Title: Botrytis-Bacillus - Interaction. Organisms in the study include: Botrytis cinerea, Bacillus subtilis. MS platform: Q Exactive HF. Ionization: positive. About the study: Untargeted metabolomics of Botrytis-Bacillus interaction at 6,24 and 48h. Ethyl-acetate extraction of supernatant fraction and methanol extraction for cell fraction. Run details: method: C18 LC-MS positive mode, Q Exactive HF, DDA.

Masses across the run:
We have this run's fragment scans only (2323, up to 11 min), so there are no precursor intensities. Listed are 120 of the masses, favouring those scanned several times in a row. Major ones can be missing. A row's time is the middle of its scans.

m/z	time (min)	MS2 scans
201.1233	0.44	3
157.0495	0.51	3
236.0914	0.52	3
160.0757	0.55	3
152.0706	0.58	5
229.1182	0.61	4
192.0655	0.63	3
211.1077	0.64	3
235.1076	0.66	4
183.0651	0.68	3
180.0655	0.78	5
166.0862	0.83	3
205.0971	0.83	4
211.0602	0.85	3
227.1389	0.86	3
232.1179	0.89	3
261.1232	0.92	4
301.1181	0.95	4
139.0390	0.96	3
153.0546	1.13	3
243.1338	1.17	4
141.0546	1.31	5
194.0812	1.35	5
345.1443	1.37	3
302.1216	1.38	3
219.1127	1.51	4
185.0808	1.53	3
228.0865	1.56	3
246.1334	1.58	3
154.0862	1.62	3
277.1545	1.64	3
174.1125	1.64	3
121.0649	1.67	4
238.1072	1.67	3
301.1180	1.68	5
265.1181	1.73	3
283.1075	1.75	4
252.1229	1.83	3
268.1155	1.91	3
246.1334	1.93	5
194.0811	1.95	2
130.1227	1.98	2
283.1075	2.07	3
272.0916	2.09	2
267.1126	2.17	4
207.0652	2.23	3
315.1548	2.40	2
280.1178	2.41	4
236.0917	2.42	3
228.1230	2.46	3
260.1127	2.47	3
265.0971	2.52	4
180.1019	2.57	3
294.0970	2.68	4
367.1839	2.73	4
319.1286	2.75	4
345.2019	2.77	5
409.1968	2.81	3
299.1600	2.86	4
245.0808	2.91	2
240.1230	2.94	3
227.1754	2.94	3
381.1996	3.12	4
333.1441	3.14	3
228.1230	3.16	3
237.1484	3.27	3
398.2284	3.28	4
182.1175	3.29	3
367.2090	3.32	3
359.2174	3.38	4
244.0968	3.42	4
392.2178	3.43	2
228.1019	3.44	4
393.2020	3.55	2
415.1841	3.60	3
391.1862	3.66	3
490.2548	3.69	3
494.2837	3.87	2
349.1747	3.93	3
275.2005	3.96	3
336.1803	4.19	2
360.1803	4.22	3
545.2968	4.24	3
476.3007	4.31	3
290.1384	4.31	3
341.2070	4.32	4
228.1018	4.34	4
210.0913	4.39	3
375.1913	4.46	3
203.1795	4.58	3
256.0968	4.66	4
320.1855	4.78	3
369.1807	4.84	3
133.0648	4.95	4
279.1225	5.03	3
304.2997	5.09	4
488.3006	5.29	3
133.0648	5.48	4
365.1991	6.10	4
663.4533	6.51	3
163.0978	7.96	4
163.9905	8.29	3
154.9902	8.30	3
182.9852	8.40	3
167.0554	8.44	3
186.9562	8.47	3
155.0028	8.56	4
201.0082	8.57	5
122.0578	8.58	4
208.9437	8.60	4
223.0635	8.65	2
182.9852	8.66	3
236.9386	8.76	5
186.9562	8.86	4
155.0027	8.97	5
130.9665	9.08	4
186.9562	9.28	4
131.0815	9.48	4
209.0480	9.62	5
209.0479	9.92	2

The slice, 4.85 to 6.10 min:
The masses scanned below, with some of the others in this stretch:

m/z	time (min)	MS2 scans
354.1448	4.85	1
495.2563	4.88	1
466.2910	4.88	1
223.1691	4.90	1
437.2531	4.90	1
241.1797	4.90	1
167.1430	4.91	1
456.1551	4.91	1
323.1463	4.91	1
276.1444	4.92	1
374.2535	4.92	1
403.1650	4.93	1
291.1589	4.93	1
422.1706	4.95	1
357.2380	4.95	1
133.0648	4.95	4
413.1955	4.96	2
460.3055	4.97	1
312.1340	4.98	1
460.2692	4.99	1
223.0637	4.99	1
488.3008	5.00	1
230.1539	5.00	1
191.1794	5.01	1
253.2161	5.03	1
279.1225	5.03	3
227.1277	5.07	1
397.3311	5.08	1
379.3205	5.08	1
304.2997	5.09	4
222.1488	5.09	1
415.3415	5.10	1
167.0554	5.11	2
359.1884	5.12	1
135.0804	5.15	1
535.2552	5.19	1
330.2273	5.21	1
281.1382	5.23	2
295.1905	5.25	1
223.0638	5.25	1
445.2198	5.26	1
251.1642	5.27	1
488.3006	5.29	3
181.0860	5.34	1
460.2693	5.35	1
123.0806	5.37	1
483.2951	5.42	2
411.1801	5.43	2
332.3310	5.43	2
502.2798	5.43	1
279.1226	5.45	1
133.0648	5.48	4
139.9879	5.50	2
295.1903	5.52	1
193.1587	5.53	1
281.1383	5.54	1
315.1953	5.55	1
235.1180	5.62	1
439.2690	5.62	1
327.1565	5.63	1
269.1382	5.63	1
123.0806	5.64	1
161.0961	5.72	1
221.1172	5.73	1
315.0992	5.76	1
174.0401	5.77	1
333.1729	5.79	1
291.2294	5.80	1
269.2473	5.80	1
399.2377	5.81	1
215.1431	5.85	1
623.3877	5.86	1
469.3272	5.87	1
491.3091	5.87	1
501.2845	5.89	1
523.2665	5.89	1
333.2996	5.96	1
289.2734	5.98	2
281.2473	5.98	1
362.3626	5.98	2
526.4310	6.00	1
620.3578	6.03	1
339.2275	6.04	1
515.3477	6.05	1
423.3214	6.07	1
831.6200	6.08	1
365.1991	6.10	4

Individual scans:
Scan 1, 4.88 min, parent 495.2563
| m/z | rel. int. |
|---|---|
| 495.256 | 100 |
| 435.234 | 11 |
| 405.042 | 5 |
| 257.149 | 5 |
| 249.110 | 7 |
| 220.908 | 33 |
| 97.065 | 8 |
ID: Ion formula probably C24H40NaO9+.

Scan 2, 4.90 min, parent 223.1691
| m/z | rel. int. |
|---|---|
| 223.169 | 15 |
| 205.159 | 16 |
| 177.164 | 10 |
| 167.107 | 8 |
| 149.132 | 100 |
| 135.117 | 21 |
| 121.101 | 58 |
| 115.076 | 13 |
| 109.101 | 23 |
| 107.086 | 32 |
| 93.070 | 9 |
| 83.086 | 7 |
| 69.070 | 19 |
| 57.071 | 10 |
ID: Composition C14H23O2+; not identified further. Estimated probability 1.00.
Peak assignments: 223.169 = C14H23O2+ precursor; 205.159 = C14H21O+ (H2O lost); 177.164 = C13H21+ (CH2O2 lost); 167.107 = C10H15O2+ (C4H8 lost); 149.132 = C11H17+ (C3H6O2 lost); 135.117 = C10H15+ (C4H8O2 lost); 121.101 = C9H13+ (C5H10O2 lost); 115.076 = C6H11O2+ (C8H12 lost); 109.101 = C8H13+ (C6H10O2 lost); 107.086 = C8H11+ (C6H12O2 lost); 93.070 = C7H9+ (C7H14O2 lost); 83.086 = C6H11+ (C8H12O2 lost); 69.070 = C5H9+ (C9H14O2 lost); 57.071 = C4H9+ (C10H14O2 lost)

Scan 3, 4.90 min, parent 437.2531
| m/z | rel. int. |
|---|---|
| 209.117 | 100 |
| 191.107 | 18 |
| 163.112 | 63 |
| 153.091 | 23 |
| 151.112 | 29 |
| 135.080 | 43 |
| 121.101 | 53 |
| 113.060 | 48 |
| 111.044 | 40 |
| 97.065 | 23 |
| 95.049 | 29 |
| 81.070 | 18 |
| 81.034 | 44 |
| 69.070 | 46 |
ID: Composition C24H37O7+; not identified further. Estimated probability 0.91.
Peak assignments: 209.117 = C12H17O3+; 191.107 = C12H15O2+; 163.112 = C11H15O+; 153.091 = C9H13O2+; 151.112 = C10H15O+; 135.080 = C9H11O+; 121.101 = C9H13+; 113.060 = C6H9O2+; 111.044 = C6H7O2+; 97.065 = C6H9O+; 95.049 = C6H7O+; 81.070 = C6H9+; 81.034 = C5H5O+; 69.070 = C5H9+

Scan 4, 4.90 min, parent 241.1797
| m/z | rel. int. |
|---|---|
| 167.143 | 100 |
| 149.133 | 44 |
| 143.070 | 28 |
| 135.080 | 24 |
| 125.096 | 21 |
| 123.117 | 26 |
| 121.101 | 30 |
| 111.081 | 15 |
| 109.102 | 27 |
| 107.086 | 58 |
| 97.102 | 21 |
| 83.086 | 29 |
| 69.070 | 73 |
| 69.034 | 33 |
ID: Composition C14H25O3+; not identified further. Estimated probability 0.99.
Peak assignments: 167.143 = C11H19O+ (C3H6O2 lost); 149.133 = C11H17+ (C3H8O3 lost); 143.070 = C7H11O3+ (C7H14 lost); 125.096 = C8H13O+ (C6H12O2 lost); 123.117 = C9H15+ (C5H10O3 lost); 121.101 = C9H13+ (C5H12O3 lost); 111.081 = C7H11O+ (C7H14O2 lost); 109.102 = C8H13+ (C6H12O3 lost); 107.086 = C8H11+ (C6H14O3 lost); 97.102 = C7H13+ (C7H12O3 lost); 83.086 = C6H11+ (C8H14O3 lost); 69.070 = C5H9+ (C9H16O3 lost); 69.034 = C4H5O+ (C10H20O2 lost)

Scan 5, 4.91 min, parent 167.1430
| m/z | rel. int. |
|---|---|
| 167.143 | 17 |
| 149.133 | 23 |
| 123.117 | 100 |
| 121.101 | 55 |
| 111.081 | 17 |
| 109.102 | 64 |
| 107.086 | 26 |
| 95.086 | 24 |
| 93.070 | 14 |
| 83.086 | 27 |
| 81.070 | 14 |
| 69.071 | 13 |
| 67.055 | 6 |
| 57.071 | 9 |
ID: Composition C11H19O+; not identified further. Estimated probability 1.00.
Peak assignments: 167.143 = C11H19O+ precursor; 149.133 = C11H17+ (H2O lost); 123.117 = C9H15+ (C2H4O lost); 121.101 = C9H13+ (C2H6O lost); 111.081 = C7H11O+ (C4H8 lost); 109.102 = C8H13+ (C3H6O lost); 107.086 = C8H11+ (C3H8O lost); 95.086 = C7H11+ (C4H8O lost); 93.070 = C7H9+ (C4H10O lost); 83.086 = C6H11+ (C5H8O lost); 81.070 = C6H9+ (C5H10O lost); 69.071 = C5H9+ (C6H10O lost); 67.055 = C5H7+ (C6H12O lost); 57.071 = C4H9+ (C7H10O lost)

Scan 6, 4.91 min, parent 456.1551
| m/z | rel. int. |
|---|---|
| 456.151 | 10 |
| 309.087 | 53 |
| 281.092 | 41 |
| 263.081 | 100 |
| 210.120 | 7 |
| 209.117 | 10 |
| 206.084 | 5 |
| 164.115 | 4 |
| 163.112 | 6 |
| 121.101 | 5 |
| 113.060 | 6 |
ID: C26H22N3O5+; most likely C26H21N3O5 as [M+H]+. No structure assigned. Estimated probability 0.93.
Candidates for C26H21N3O5 [M+H]+, with the chance of each: O=C(NC(Cc1ccccc1)C(=O)O)c1cc2c([nH]c3ccccc32)c(-c2ccc(CO)o2)n1 (in silico), p=20%; none of these, p=80%
Peak assignments: 456.151 = C26H22N3O5+ precursor; 309.087 = C17H13N2O4+ (C9H9NO lost); 281.092 = C16H13N2O3+ (C10H9NO2 lost); 263.081 = C16H11N2O2+ (C10H11NO3 lost); 121.101 = C9H13+; 113.060 = C6H9O2+

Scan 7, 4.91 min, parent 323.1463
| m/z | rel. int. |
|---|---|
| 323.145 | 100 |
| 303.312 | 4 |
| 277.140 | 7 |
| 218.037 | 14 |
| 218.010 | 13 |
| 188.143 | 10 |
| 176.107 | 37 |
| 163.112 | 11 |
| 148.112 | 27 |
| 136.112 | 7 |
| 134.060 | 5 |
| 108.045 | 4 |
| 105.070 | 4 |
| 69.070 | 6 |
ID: Losses from the precursor: CH2O2 to 277.140. Small ions: 163.112 C11H15O+, 148.112 C10H14N+, 134.060 C8H8NO+, 108.045 C6H6NO+, 105.070 C8H9+, 69.070 C5H9+.

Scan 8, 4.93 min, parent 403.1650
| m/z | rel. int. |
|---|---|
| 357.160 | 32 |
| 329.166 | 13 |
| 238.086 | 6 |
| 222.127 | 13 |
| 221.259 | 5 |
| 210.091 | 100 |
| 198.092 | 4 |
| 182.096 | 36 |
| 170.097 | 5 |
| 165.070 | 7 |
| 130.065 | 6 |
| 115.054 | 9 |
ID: C24H23N2O4+; most likely C24H22N2O4 as [M+H]+. No structure assigned. Estimated probability 0.86. Likely class: Carboxylic acids and derivatives.
Peak assignments: 357.160 = C23H21N2O2+ (CH2O2 lost); 329.166 = C22H21N2O+ (C2H2O3 lost); 238.086 = C15H12NO2+ (C9H11NO2 lost); 222.127 = C16H16N+ (C8H7NO4 lost); 210.091 = C14H12NO+ (C10H11NO3 lost); 198.092 = C13H12NO+; 182.096 = C13H12N+; 170.097 = C12H12N+; 165.070 = C13H9+; 130.065 = C9H8N+; 115.054 = C9H7+

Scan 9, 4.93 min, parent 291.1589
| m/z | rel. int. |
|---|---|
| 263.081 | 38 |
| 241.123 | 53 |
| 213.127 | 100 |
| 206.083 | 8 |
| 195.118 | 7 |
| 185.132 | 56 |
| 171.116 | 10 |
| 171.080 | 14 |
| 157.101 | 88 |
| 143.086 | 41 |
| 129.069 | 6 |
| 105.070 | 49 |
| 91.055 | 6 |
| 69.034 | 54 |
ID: Composition C17H23O4+; not identified further. Estimated probability 1.00.
Peak assignments: 241.123 = C16H17O2+; 213.127 = C15H17O+ (C2H6O3 lost); 195.118 = C15H15+; 185.132 = C14H17+ (C3H6O4 lost); 171.116 = C13H15+ (C4H8O4 lost); 171.080 = C12H11O+ (C5H12O3 lost); 157.101 = C12H13+ (C5H10O4 lost); 143.086 = C11H11+ (C6H12O4 lost); 129.069 = C10H9+ (C7H14O4 lost); 105.070 = C8H9+ (C9H14O4 lost); 91.055 = C7H7+; 69.034 = C4H5O+

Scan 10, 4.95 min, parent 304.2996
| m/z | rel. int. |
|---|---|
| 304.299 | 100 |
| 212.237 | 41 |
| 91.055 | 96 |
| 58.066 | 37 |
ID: [M]+ of C21H38N: Benzododecinium, CCCCCCCCCCCC[N+](C)(C)Cc1ccccc1, or an isomer much like it. Estimated probability 0.97. Likely class: Benzene and substituted derivatives.
Peak assignments: 304.299 = C21H38N+ precursor; 212.237 = C14H30N+ (C7H8 lost); 91.055 = C7H7+; 58.066 = C3H8N+

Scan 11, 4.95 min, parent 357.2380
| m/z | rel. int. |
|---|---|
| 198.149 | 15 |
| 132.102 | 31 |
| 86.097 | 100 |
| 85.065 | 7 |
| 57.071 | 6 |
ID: C18H33N2O5+; most likely C18H32N2O5 as [M+H]+. No structure assigned. Estimated probability 0.98. Likely class: Carboxylic acids and derivatives.
Peak assignments: 198.149 = C11H20NO2+ (C7H13NO3 lost); 132.102 = C6H14NO2+; 86.097 = C5H12N+; 85.065 = C5H9O+; 57.071 = C4H9+

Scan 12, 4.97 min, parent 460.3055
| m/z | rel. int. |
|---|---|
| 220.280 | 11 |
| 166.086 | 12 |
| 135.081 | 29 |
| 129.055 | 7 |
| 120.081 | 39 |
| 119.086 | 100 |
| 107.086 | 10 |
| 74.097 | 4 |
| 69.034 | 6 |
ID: Ion formula probably C27H42NO5+. Estimated probability 0.78. Likely class: Carboxylic acids and derivatives.
Peak assignments: 166.086 = C9H12NO2+; 135.081 = C9H11O+; 129.055 = C6H9O3+; 120.081 = C8H10N+; 119.086 = C9H11+; 107.086 = C8H11+; 74.097 = C4H12N+; 69.034 = C4H5O+

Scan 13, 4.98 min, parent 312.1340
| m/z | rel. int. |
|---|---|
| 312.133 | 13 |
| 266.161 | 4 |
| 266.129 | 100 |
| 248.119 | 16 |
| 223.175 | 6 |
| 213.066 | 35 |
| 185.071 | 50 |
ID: C17H18N3O3+; most likely C17H17N3O3 as [M+H]+. No structure assigned. Estimated probability 1.00.
Candidates for C17H17N3O3 [M+H]+, with the chance of each: CC(C)C(NC(=O)c1cc2c(cn1)[nH]c1ccccc12)C(=O)O, p=31%; CC(C)C(NC(=O)c1nccc2c1[nH]c1ccccc12)C(=O)O (in silico), p=9%; none of these, p=60%
Peak assignments: 312.133 = C17H18N3O3+ precursor; 266.129 = C16H16N3O+ (CH2O2 lost); 248.119 = C16H14N3+ (CH2O2 + H2O lost); 213.066 = C12H9N2O2+ (C5H9NO lost); 185.071 = C11H9N2O+ (C6H9NO2 lost)

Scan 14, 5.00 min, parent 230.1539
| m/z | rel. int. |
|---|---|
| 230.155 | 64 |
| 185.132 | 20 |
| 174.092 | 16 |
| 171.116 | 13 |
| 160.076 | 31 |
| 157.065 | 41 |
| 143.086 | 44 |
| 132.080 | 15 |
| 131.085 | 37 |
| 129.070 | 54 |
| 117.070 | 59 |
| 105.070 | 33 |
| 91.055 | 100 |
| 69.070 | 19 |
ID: Composition C15H20NO+; not identified further. Estimated probability 0.99.
Peak assignments: 230.155 = C15H20NO+ precursor; 185.132 = C14H17+ (CH3NO lost); 174.092 = C11H12NO+ (C4H8 lost); 171.116 = C13H15+ (C2H5NO lost); 160.076 = C10H10NO+ (C5H10 lost); 157.065 = C11H9O+ (C4H11N lost); 143.086 = C11H11+ (C4H9NO lost); 132.080 = C9H10N+ (C6H10O lost); 131.085 = C10H11+ (C5H9NO lost); 129.070 = C10H9+ (C5H11NO lost); 117.070 = C9H9+ (C6H11NO lost); 105.070 = C8H9+ (C7H11NO lost); 91.055 = C7H7+ (C8H13NO lost); 69.070 = C5H9+ (C10H11NO lost)

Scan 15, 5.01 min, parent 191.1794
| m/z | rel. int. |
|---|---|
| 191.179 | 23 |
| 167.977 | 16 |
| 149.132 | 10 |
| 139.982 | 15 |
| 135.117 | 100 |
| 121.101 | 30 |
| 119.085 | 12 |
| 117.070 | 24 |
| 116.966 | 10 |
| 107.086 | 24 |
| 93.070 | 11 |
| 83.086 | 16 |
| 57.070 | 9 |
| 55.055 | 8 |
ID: Composition C14H23+; not identified further. Estimated probability 1.00.
Peak assignments: 191.179 = C14H23+ precursor; 149.132 = C11H17+ (C3H6 lost); 135.117 = C10H15+ (C4H8 lost); 121.101 = C9H13+ (C5H10 lost); 119.085 = C9H11+ (C5H12 lost); 107.086 = C8H11+ (C6H12 lost); 93.070 = C7H9+ (C7H14 lost); 83.086 = C6H11+ (C8H12 lost); 57.070 = C4H9+ (C10H14 lost); 55.055 = C4H7+ (C10H16 lost)

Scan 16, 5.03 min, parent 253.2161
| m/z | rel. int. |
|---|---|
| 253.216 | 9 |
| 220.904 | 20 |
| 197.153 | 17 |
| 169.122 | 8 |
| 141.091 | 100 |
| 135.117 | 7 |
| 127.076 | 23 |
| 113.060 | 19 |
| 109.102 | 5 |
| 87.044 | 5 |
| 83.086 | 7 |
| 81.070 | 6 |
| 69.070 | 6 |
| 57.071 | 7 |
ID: Composition C16H29O2+; not identified further. Estimated probability 0.99.
Peak assignments: 253.216 = C16H29O2+ precursor; 197.153 = C12H21O2+ (C4H8 lost); 169.122 = C10H17O2+ (C6H12 lost); 141.091 = C8H13O2+ (C8H16 lost); 135.117 = C10H15+ (C6H14O2 lost); 127.076 = C7H11O2+ (C9H18 lost); 113.060 = C6H9O2+ (C10H20 lost); 109.102 = C8H13+ (C8H16O2 lost); 87.044 = C4H7O2+ (C12H22 lost); 83.086 = C6H11+ (C10H18O2 lost); 81.070 = C6H9+ (C10H20O2 lost); 69.070 = C5H9+ (C11H20O2 lost); 57.071 = C4H9+ (C12H20O2 lost)

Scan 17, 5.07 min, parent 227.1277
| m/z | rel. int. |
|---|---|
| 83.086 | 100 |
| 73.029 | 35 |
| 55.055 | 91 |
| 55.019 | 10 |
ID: C12H19O4+; most likely C12H18O4 as [M+H]+. No structure assigned. Estimated probability 0.99.
Candidates for C12H18O4 [M+H]+, with the chance of each: 1,6-Bis(acryloyloxy)hexane, C=CC(=O)OCCCCCCOC(=O)C=C, p=49%; (3-methyl-5-prop-2-enoyloxypentyl) prop-2-enoate, C=CC(=O)OCCC(C)CCOC(=O)C=C, p=7%; 2-prop-2-enoyloxyhexyl prop-2-enoate, C=CC(=O)OCC(CCCC)OC(=O)C=C, p=4%; 5-prop-2-enoyloxyhexyl prop-2-enoate, C=CC(=O)OCCCCC(C)OC(=O)C=C, p=4%; none of these, p=36%
Peak assignments: 83.086 = C6H11+ (C6H8O4 lost); 73.029 = C3H5O2+ (C9H14O2 lost); 55.055 = C4H7+ (C8H12O4 lost); 55.019 = C3H3O+ (C9H16O3 lost)

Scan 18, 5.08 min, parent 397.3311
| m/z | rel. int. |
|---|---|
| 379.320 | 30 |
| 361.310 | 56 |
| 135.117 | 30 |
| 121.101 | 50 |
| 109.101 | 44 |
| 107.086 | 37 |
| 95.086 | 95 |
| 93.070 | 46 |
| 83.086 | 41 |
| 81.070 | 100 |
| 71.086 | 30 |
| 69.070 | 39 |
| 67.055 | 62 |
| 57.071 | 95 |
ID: Composition C24H45O4+; not identified further. Estimated probability 0.97.
Peak assignments: 379.320 = C24H43O3+ (H2O lost); 361.310 = C24H41O2+ (2 H2O lost); 135.117 = C10H15+; 121.101 = C9H13+; 109.101 = C8H13+; 107.086 = C8H11+; 95.086 = C7H11+; 93.070 = C7H9+; 83.086 = C6H11+; 81.070 = C6H9+; 71.086 = C5H11+; 69.070 = C5H9+; 67.055 = C5H7+; 57.071 = C4H9+

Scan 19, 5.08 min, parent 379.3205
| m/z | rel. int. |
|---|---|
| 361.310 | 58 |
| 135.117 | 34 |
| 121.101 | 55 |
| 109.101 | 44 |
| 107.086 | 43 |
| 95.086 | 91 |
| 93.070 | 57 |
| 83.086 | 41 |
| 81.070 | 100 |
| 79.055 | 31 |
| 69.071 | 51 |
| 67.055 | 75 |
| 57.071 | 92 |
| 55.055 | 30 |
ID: Composition C24H43O3+; not identified further. Estimated probability 0.98.
Peak assignments: 361.310 = C24H41O2+ (H2O lost); 135.117 = C10H15+; 121.101 = C9H13+; 109.101 = C8H13+; 107.086 = C8H11+; 95.086 = C7H11+; 93.070 = C7H9+; 83.086 = C6H11+; 81.070 = C6H9+; 79.055 = C6H7+; 69.071 = C5H9+; 67.055 = C5H7+; 57.071 = C4H9+; 55.055 = C4H7+

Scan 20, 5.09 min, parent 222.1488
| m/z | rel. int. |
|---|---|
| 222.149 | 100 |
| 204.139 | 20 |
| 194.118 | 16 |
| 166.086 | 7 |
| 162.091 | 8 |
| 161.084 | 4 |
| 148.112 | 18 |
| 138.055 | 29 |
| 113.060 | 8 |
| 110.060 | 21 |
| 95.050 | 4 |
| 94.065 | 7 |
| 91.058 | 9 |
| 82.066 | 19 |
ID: Composition C13H20NO2+; not identified further. Estimated probability 0.97.
Peak assignments: 222.149 = C13H20NO2+ precursor; 204.139 = C13H18NO+ (H2O lost); 194.118 = C11H16NO2+ (C2H4 lost); 166.086 = C9H12NO2+ (C4H8 lost); 162.091 = C10H12NO+ (C3H8O lost); 161.084 = C10H11NO+•; 148.112 = C10H14N+ (C3H6O2 lost); 138.055 = C7H8NO2+ (C6H12 lost); 113.060 = C6H9O2+ (C7H11N lost); 110.060 = C6H8NO+ (C7H12O lost); 95.050 = C6H7O+ (C7H13NO lost); 94.065 = C6H8N+ (C7H12O2 lost); 82.066 = C5H8N+ (C8H12O2 lost)

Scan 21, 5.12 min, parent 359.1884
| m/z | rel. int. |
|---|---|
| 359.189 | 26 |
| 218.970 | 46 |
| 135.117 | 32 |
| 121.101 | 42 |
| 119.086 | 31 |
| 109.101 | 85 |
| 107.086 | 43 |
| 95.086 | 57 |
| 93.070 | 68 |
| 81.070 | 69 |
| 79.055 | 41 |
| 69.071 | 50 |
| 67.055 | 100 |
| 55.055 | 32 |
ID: Small ions: 135.117 C10H15+, 121.101 C9H13+, 119.086 C9H11+, 109.101 C8H13+, 107.086 C8H11+, 95.086 C7H11+, 93.070 C7H9+, 81.070 C6H9+, 79.055 C6H7+.

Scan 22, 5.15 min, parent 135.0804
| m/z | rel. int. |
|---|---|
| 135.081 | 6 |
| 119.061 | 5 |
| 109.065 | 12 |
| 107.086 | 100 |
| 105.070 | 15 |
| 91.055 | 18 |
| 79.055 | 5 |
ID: Composition C9H11O+; not identified further. Estimated probability 1.00.
Peak assignments: 135.081 = C9H11O+ precursor; 109.065 = C7H9O+ (C2H2 lost); 107.086 = C8H11+ (CO lost); 105.070 = C8H9+ (CH2O lost); 91.055 = C7H7+ (C2H4O lost); 79.055 = C6H7+ (C3H4O lost)

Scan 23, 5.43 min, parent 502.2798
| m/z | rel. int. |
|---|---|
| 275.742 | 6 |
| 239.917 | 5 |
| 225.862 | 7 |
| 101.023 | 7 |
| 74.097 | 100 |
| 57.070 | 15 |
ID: Formula candidates: C28H40NO7+, score 0.37. Small ions: 74.097 C4H12N+, 57.070 C4H9+.

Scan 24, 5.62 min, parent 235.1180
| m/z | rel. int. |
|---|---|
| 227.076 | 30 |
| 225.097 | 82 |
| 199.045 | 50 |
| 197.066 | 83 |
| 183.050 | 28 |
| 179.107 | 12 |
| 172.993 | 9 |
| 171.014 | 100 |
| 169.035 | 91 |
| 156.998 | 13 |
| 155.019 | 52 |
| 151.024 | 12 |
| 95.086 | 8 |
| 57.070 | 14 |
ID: Small ions: 95.086 C7H11+.

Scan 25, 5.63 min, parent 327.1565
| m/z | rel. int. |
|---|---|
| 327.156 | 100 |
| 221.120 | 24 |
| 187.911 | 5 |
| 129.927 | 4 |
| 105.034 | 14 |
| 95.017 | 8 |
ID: Ion formula probably C18H24NaO4+. This scan alone may not settle the call.

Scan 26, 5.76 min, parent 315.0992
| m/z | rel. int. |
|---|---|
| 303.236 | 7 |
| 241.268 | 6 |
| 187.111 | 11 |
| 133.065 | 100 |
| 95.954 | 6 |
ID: Formula candidates: C14H20O6P+, score 0.15.

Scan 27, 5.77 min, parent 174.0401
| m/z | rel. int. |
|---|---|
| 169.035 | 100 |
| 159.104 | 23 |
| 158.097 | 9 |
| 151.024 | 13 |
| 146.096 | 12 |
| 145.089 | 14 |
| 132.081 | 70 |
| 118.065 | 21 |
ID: Unknown.

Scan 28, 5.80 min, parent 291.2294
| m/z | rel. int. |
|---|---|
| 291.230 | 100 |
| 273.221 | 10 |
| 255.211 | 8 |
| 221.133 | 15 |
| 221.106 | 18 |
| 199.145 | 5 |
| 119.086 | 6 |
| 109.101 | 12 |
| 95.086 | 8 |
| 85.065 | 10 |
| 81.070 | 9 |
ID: Ion formula probably C17H32NaO2+.

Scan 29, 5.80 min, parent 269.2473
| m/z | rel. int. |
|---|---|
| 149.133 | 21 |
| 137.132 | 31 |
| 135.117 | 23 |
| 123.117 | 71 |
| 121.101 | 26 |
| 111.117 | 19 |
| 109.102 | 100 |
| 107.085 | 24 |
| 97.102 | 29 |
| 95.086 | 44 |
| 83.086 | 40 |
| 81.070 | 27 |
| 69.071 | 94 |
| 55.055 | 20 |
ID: C17H33O2+; most likely C17H32O2 as [M+H]+. No structure assigned. Estimated probability 0.86.
Candidates for C17H32O2 [M+H]+, with the chance of each: CC(O)CC1C(C)(O)CCC2C(C)(C)CCCC21C, p=16%; none of these, p=84%
Peak assignments: 137.132 = C10H17+ (C7H16O2 lost); 135.117 = C10H15+; 123.117 = C9H15+ (C8H18O2 lost); 121.101 = C9H13+; 111.117 = C8H15+ (C9H18O2 lost); 109.102 = C8H13+ (C9H20O2 lost); 107.085 = C8H11+; 97.102 = C7H13+ (C10H20O2 lost); 95.086 = C7H11+ (C10H22O2 lost); 83.086 = C6H11+ (C11H22O2 lost); 81.070 = C6H9+ (C11H24O2 lost); 69.071 = C5H9+; 55.055 = C4H7+

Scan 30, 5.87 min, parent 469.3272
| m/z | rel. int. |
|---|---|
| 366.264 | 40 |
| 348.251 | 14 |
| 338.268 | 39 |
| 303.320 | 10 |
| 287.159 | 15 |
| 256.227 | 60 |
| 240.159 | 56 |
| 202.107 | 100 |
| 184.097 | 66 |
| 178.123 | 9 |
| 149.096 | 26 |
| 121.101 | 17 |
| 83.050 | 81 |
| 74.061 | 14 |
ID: Ion formula probably C25H45N2O6+. Estimated probability 0.63.
Peak assignments: 366.264 = C21H36NO4+ (C4H9NO2 lost); 256.227 = C15H30NO2+; 240.159 = C13H22NO3+; 202.107 = C9H16NO4+; 184.097 = C9H14NO3+; 178.123 = C11H16NO+; 149.096 = C10H13O+; 121.101 = C9H13+; 83.050 = C5H7O+; 74.061 = C3H8NO+

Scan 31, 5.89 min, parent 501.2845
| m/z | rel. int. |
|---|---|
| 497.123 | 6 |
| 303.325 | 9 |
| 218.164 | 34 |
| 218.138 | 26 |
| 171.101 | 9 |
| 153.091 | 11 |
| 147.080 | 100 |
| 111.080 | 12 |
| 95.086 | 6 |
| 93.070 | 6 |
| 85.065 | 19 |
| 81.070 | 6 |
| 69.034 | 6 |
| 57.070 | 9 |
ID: Small ions: 147.080 C10H11O+, 111.080 C7H11O+, 93.070 C7H9+, 85.065 C5H9O+, 81.070 C6H9+, 69.034 C4H5O+, 57.070 C4H9+.

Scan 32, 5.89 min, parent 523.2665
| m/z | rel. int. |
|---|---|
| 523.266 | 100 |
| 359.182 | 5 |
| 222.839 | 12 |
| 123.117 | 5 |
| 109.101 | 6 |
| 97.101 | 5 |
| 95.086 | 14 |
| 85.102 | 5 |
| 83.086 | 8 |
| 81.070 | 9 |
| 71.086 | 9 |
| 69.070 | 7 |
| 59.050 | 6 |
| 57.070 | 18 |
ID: Small ions: 123.117 C9H15+, 109.101 C8H13+, 97.101 C7H13+, 95.086 C7H11+, 83.086 C6H11+, 81.070 C6H9+, 71.086 C5H11+, 69.070 C5H9+, 59.050 C3H7O+.

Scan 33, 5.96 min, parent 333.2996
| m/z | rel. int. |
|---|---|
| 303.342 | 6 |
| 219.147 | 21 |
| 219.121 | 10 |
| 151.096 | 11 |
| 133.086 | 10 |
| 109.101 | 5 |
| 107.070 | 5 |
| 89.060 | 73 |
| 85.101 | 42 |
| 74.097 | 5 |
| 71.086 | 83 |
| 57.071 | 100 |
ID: Tentatively 2-[2-(2-tridecoxyethoxy)ethoxy]ethanol, CCCCCCCCCCCCCOCCOCCOCCO or a related isomer (C19H40O4, [M+H]+). Estimated probability 0.62.
Peak assignments: 151.096 = C6H15O4+ (C13H26 lost); 109.101 = C8H13+; 107.070 = C4H11O3+; 85.101 = C6H13+; 71.086 = C5H11+; 57.071 = C4H9+

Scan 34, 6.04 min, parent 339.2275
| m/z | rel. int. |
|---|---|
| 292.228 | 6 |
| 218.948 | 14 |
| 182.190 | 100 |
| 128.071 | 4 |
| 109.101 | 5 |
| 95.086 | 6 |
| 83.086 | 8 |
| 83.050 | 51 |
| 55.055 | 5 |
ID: Ion formula probably C18H31N2O4+. Estimated probability 0.71.
Peak assignments: 182.190 = C12H24N+ (C6H7NO4 lost); 128.071 = C6H10NO2+; 109.101 = C8H13+; 95.086 = C7H11+; 83.086 = C6H11+; 83.050 = C5H7O+; 55.055 = C4H7+

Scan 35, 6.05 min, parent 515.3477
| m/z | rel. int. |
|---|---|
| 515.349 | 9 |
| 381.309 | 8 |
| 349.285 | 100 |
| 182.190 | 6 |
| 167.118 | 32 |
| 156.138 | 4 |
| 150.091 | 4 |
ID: Formula candidates: C30H47N2O5+, score 0.54. If C30H47N2O5+: assigned product ions: 349.285 C21H37N2O2+, 182.190 C12H24N+, 167.118 C9H15N2O+, 156.138 C9H18NO+, 150.091 C9H12NO+.

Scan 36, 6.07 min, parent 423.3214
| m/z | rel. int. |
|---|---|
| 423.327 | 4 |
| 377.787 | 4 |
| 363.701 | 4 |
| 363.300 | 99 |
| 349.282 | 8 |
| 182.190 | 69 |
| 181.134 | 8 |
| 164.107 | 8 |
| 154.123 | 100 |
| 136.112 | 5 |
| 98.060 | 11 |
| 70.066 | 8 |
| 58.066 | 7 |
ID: Ion formula probably C24H43N2O4+. Estimated probability 0.79.
Peak assignments: 423.327 = C24H43N2O4+ precursor; 182.190 = C12H24N+; 181.134 = C10H17N2O+; 164.107 = C10H14NO+; 154.123 = C9H16NO+; 136.112 = C9H14N+; 98.060 = C5H8NO+; 70.066 = C4H8N+; 58.066 = C3H8N+

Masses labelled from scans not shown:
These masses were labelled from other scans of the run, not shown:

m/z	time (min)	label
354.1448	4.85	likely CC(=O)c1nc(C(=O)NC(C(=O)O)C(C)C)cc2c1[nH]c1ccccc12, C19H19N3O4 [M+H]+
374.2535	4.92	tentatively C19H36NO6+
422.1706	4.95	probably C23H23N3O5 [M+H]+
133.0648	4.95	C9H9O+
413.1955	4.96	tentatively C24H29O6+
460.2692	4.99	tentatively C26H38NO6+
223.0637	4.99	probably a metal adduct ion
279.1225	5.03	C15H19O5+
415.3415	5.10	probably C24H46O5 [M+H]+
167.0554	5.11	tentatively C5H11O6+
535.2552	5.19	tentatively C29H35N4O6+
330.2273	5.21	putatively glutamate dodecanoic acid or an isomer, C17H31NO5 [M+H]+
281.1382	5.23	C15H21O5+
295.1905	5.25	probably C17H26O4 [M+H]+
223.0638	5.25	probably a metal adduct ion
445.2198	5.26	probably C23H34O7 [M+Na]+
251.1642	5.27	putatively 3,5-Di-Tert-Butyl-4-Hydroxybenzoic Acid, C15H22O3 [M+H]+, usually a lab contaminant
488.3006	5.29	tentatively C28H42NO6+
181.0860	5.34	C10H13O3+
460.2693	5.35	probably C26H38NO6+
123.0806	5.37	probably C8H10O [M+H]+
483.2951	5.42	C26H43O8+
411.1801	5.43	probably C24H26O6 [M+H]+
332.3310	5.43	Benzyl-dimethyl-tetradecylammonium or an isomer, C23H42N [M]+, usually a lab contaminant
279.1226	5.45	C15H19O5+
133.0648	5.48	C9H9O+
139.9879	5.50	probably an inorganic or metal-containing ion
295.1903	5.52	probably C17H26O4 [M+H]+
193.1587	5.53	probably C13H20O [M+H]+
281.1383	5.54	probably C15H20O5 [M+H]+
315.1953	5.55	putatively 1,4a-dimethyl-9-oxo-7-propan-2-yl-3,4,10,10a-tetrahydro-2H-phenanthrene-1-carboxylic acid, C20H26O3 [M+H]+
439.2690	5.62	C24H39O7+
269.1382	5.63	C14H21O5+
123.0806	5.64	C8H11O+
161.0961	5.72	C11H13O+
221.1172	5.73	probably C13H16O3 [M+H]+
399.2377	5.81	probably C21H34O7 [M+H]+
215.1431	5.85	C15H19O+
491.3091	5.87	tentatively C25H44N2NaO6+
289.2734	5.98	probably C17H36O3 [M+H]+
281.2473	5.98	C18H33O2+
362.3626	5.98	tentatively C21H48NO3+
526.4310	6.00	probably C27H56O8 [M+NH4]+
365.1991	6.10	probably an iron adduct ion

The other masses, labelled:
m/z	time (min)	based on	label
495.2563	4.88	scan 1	tentatively C24H40NaO9+
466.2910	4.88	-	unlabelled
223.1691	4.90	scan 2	C14H23O2+
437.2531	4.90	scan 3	C24H37O7+
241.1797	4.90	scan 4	C14H25O3+
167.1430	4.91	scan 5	C11H19O+
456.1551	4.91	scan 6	probably C26H21N3O5 [M+H]+
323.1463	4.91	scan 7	unlabelled
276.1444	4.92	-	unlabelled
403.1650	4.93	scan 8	probably C24H22N2O4 [M+H]+
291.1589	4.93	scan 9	C17H23O4+
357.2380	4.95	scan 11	probably C18H32N2O5 [M+H]+
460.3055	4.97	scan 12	tentatively C27H42NO5+
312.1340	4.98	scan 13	probably C17H17N3O3 [M+H]+
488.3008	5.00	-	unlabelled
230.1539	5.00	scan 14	C15H20NO+
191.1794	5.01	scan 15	C14H23+
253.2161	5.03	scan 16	C16H29O2+
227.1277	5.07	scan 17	probably C12H18O4 [M+H]+
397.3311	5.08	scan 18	C24H45O4+
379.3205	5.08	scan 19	C24H43O3+
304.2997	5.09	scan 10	Benzododecinium or an isomer, C21H38N [M]+, usually a lab contaminant
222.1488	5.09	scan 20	C13H20NO2+
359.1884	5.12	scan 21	unlabelled
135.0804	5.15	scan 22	C9H11O+
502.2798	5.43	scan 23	unlabelled
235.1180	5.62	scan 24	unlabelled
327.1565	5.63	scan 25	tentatively C18H24NaO4+
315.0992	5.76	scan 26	unlabelled
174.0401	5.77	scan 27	unlabelled
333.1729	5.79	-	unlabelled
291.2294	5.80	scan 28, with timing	probably [M+Na]+ of the molecule that gives 269.2473 (C17H32O2)
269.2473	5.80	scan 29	probably C17H32O2 [M+H]+
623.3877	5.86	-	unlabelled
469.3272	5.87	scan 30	tentatively C25H45N2O6+
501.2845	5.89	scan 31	unlabelled
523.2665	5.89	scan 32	unlabelled
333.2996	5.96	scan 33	tentatively 2-[2-(2-tridecoxyethoxy)ethoxy]ethanol or an isomer, C19H40O4 [M+H]+, usually a lab contaminant
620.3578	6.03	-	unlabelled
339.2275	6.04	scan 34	tentatively C18H31N2O4+
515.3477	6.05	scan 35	unlabelled
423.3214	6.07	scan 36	tentatively C24H43N2O4+
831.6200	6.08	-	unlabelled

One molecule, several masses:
- At 5.80 min, 2 masses probably come from one molecule, C17H32O2: 269.2473 [M+H]+ and 291.2294 [M+Na]+.